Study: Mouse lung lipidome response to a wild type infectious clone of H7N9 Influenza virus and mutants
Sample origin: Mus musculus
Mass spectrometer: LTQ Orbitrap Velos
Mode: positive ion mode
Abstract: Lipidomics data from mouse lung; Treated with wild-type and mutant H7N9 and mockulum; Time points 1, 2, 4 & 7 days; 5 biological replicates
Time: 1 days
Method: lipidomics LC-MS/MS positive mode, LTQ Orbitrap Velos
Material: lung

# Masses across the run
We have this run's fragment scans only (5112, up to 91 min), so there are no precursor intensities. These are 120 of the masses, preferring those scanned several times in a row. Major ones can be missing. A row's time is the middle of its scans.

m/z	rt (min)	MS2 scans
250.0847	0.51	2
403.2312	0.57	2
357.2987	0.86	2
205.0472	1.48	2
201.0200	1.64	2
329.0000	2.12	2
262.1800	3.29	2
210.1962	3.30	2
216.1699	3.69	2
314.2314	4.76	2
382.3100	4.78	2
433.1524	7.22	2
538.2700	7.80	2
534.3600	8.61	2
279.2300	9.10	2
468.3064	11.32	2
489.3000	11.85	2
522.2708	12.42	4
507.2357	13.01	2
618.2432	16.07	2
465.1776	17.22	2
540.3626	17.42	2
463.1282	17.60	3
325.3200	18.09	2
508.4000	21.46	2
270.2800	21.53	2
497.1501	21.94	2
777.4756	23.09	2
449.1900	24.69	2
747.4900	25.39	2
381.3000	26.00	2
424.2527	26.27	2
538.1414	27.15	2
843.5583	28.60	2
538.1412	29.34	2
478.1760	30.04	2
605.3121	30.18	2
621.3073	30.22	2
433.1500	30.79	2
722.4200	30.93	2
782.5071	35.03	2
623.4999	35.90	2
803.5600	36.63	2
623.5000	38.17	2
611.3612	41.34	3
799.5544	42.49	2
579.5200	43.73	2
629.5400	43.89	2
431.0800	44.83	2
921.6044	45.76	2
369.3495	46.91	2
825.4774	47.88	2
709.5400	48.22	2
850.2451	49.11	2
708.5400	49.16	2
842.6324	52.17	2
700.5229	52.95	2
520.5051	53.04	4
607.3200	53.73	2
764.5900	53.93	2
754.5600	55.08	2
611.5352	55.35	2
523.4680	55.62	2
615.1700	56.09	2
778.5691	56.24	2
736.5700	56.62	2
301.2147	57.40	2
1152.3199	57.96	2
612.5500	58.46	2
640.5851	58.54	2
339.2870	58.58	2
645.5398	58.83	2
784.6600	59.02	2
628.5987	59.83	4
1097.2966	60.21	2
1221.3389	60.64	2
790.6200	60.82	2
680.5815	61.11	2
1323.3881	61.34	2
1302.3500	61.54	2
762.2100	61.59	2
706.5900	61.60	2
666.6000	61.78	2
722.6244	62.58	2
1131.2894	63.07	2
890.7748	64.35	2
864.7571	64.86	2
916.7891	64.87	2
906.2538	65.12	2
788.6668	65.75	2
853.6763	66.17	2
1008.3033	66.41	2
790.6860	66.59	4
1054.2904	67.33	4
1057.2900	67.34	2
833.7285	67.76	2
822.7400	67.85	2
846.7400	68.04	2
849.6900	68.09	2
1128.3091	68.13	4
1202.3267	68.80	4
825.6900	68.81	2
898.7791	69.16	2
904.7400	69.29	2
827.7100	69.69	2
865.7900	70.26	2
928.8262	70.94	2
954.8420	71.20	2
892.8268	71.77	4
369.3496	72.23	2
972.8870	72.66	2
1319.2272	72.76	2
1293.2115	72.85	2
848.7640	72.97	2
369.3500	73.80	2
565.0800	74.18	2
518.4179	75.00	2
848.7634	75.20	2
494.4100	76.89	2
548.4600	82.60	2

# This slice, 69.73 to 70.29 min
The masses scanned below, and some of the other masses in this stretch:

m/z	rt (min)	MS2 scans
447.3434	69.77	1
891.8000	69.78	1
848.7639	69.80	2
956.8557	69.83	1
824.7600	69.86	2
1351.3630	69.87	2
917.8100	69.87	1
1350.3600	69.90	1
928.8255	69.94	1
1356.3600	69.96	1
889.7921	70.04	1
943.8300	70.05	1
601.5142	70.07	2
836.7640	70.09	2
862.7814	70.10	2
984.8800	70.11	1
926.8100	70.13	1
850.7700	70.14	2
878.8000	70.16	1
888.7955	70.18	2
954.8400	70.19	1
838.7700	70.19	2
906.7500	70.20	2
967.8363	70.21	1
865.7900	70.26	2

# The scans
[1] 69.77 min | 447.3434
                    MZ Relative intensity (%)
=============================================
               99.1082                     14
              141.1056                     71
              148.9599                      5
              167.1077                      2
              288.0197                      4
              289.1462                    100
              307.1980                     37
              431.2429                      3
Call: Best ion formula, uncertain: C28H47O4+. This scan alone may not settle the call. Much of the strong signal is not assigned to this ion.

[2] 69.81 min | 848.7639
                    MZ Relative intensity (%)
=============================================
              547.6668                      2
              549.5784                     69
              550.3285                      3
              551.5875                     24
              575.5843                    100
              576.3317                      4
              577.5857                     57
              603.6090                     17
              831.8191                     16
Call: Composition C53H102NO6+; not identified further. This scan alone may not settle the call.

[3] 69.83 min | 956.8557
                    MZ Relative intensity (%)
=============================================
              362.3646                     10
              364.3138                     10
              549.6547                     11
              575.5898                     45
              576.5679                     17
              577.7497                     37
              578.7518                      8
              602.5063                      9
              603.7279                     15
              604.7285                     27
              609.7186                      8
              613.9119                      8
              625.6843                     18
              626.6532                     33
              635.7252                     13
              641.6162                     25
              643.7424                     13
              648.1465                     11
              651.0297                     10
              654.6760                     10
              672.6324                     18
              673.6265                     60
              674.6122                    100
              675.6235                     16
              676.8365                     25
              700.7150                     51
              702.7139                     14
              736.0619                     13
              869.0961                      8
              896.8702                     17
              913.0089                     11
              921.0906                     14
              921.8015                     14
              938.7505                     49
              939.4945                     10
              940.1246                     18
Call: Best ion formula, uncertain: C61H114NO6+.

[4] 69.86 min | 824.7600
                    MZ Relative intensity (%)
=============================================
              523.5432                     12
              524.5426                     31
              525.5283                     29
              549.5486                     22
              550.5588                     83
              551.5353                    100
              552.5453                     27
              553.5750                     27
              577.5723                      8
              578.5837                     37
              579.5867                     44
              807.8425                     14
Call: Best ion formula, uncertain: C51H100NO6+. What was isolated is the M+2 isotope of that ion.

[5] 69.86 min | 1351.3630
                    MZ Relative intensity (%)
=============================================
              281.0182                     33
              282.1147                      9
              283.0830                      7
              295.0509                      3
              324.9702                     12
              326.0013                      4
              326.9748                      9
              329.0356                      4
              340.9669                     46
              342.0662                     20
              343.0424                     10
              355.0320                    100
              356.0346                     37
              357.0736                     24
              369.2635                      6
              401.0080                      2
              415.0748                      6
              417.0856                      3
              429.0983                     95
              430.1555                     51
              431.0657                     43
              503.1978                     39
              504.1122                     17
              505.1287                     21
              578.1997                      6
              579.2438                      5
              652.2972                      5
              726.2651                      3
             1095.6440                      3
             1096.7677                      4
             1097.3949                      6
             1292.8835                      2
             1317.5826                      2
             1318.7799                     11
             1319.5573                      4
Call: Likely siloxane background ion. This scan alone may not settle the call. Confidence 0.93.

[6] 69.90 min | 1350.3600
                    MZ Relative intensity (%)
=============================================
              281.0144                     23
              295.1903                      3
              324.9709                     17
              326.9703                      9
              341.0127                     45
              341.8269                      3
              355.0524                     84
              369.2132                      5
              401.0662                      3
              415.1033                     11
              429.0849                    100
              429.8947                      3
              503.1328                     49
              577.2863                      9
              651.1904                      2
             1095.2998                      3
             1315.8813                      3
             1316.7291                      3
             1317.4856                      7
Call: Likely siloxane background ion. This scan alone may not settle the call. Confidence 0.93.

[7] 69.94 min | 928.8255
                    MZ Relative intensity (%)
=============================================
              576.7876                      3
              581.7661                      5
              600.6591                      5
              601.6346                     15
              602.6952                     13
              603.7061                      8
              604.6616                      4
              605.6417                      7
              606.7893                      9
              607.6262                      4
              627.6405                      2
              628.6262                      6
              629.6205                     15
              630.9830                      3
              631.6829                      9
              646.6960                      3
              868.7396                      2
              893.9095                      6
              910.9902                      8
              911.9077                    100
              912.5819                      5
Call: Best ion formula, uncertain: C59H110NO6+. Much of the strong signal is not assigned to this ion.

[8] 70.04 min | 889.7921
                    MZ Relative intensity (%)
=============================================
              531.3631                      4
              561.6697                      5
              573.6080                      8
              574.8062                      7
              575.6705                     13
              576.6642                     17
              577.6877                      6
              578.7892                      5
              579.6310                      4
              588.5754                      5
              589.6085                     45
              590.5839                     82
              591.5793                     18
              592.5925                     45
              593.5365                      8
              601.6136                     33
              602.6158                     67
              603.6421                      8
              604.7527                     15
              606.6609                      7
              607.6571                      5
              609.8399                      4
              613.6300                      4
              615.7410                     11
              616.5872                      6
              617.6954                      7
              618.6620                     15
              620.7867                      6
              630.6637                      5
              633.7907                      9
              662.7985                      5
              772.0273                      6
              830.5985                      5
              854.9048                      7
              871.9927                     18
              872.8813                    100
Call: Best ion formula, uncertain: C55H105N2O6+. This ion alone may not settle the call.

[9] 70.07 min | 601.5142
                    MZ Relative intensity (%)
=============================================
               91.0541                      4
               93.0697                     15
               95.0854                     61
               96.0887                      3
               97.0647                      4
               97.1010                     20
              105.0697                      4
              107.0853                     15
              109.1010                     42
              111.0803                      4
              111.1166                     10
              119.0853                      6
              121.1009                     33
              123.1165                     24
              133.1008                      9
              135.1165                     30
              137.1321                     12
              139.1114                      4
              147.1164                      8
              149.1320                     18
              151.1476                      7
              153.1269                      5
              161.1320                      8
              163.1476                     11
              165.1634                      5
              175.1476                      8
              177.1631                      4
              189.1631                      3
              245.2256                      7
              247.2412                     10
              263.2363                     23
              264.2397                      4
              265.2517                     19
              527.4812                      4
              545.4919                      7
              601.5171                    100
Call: C39H69O4+; most likely C39H70O5 as [M+H-H2O]+. No structure assigned. Confidence 0.85.
Assigned peaks:
- 91.0541: C7H7+
- 93.0697: C7H9+
- 95.0854: C7H11+
- 97.0647: C6H9O+
- 97.1010: C7H13+
- 105.0697: C8H9+
- 107.0853: C8H11+
- 109.1010: C8H13+
- 111.0803: C7H11O+
- 111.1166: C8H15+
- 119.0853: C9H11+
- 121.1009: C9H13+
- 123.1165: C9H15+
- 133.1008: C10H13+
- 135.1165: C10H15+
- 137.1321: C10H17+
- 139.1114: C9H15O+
- 147.1164: C11H15+
- 149.1320: C11H17+
- 151.1476: C11H19+
- 153.1269: C10H17O+
- 161.1320: C12H17+
- 163.1476: C12H19+
- 165.1634: C12H21+
- 175.1476: C13H19+
- 177.1631: C13H21+
- 189.1631: C14H21+
- 245.2256: C18H29+
- 247.2412: C18H31+
- 263.2363: C18H31O+
- 265.2517: C18H33O+
- 527.4812: C36H63O2+ (loss of C3H6O2)
- 545.4919: C36H65O3+ (loss of C3H4O)
- 601.5171: C39H69O4+ (precursor)

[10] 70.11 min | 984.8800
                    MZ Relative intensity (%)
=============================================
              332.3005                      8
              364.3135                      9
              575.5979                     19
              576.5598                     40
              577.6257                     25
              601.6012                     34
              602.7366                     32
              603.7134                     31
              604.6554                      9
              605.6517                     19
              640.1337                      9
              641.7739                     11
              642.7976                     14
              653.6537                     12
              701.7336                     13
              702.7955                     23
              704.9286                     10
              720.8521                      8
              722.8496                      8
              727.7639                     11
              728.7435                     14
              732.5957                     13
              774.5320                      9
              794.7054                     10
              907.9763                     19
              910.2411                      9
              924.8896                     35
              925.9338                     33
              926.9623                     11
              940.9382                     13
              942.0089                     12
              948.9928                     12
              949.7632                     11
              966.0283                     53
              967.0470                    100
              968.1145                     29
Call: Best ion formula, uncertain: C63H116NO6+. What was isolated is the M+2 isotope of that ion.

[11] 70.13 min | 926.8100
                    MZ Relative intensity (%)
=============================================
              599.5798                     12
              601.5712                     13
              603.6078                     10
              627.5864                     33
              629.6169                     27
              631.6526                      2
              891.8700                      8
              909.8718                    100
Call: Best ion formula, uncertain: C59H108NO6+. Much of the strong signal is not assigned to this ion.

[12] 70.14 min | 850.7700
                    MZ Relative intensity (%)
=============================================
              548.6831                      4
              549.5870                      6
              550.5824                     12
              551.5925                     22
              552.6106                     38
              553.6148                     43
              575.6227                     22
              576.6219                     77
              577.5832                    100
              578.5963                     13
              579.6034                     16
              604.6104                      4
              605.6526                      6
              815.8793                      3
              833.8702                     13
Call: Best ion formula, uncertain: C53H102NO6+. What was isolated is the M+2 isotope of that ion.

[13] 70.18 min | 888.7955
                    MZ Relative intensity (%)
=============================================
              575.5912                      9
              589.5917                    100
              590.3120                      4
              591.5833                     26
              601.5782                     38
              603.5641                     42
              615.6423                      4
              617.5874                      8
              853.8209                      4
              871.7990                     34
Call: Best ion formula, uncertain: C56H106NO6+. Confidence 0.79.
Assigned peaks:
- 589.5917: C40H77O2+
- 601.5782: C40H75NO2+•
- 871.7990: C56H105NO5+•

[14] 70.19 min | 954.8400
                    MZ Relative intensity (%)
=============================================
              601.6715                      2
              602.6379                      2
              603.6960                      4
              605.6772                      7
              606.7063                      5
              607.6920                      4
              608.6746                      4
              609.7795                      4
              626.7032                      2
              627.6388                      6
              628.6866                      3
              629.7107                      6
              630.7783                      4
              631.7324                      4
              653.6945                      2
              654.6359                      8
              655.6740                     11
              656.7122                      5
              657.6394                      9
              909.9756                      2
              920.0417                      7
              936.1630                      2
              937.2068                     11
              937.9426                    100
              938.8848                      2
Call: Best ion formula, uncertain: C61H112NO6+. Much of the strong signal is not assigned to this ion.

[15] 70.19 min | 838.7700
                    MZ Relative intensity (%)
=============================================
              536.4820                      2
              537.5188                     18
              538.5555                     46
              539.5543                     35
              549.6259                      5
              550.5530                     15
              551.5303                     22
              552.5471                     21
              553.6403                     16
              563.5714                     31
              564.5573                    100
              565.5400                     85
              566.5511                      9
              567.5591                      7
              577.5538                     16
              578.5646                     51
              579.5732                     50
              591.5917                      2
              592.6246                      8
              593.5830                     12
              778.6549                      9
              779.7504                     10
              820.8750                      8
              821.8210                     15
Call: Best ion formula, uncertain: C52H102NO6+. What was isolated is the M+2 isotope of that ion.

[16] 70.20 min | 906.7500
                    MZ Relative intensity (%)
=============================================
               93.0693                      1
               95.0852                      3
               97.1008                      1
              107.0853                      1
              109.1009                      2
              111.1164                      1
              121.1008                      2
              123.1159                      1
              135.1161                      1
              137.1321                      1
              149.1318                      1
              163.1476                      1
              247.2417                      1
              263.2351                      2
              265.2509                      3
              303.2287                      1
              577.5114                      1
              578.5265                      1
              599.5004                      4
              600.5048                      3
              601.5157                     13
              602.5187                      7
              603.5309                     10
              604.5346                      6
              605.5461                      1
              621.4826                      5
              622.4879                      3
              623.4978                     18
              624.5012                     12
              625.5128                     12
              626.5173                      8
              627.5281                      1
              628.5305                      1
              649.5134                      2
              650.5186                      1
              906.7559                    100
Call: Best ion formula, uncertain: C58H100NO6+. This scan alone may not settle the call. Confidence 0.84.
Assigned peaks:
- 93.0693: C7H9+
- 95.0852: C7H11+
- 97.1008: C7H13+
- 109.1009: C8H13+
- 121.1008: C9H13+
- 123.1159: C9H15+
- 135.1161: C10H15+
- 149.1318: C11H17+
- 263.2351: C18H31O+
- 265.2509: C18H33O+
- 599.5004: C39H67O4+
- 601.5157: C39H69O4+
- 603.5309: C39H71O4+
- 621.4826: C41H65O4+
- 623.4978: C41H67O4+
- 628.5305: C40H70NO4+
- 649.5134: C43H69O4+
- 906.7559: C58H100NO6+ (precursor)

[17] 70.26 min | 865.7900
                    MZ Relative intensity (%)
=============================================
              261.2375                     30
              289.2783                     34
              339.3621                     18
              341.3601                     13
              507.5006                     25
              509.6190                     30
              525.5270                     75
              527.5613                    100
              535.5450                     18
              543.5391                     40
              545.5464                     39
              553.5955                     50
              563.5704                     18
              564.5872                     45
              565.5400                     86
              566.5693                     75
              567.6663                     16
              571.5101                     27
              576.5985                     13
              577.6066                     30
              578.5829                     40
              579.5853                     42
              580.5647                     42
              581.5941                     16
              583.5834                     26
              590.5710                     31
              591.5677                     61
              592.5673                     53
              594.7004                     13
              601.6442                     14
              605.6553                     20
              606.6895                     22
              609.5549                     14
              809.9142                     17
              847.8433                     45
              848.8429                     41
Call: Best ion formula, uncertain: C53H105N2O6+. This ion alone may not settle the call.

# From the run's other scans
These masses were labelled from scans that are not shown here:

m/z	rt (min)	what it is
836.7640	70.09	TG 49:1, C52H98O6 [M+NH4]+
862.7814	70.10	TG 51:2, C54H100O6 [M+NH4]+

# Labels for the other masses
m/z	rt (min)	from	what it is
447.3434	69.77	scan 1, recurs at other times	tentatively C28H47O4+ (the spectrum may be mixed) (perhaps background, or a peak's tail)
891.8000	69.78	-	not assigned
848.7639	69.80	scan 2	probably C53H102NO6+
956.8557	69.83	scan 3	tentatively C61H114NO6+
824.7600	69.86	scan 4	perhaps an isotope peak of C51H100NO6+
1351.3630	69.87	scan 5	probably a siloxane background ion
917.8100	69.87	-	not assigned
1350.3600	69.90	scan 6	probably a siloxane background ion
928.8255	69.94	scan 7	tentatively C59H110NO6+ (the spectrum may be mixed)
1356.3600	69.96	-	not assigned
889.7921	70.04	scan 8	tentatively C55H105N2O6+
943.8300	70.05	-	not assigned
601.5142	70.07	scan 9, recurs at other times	probably C39H70O5 [M+H-H2O]+ (perhaps background, or a peak's tail)
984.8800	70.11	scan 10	perhaps an isotope peak of C63H116NO6+
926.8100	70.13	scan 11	tentatively C59H108NO6+ (the spectrum may be mixed)
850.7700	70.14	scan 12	perhaps an isotope peak of C53H102NO6+
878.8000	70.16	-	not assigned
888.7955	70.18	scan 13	tentatively C56H106NO6+
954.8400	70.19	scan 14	tentatively C61H112NO6+ (the spectrum may be mixed)
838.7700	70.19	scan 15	perhaps an isotope peak of C52H102NO6+
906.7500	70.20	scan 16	tentatively C58H100NO6+
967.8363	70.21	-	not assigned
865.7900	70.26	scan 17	tentatively C53H105N2O6+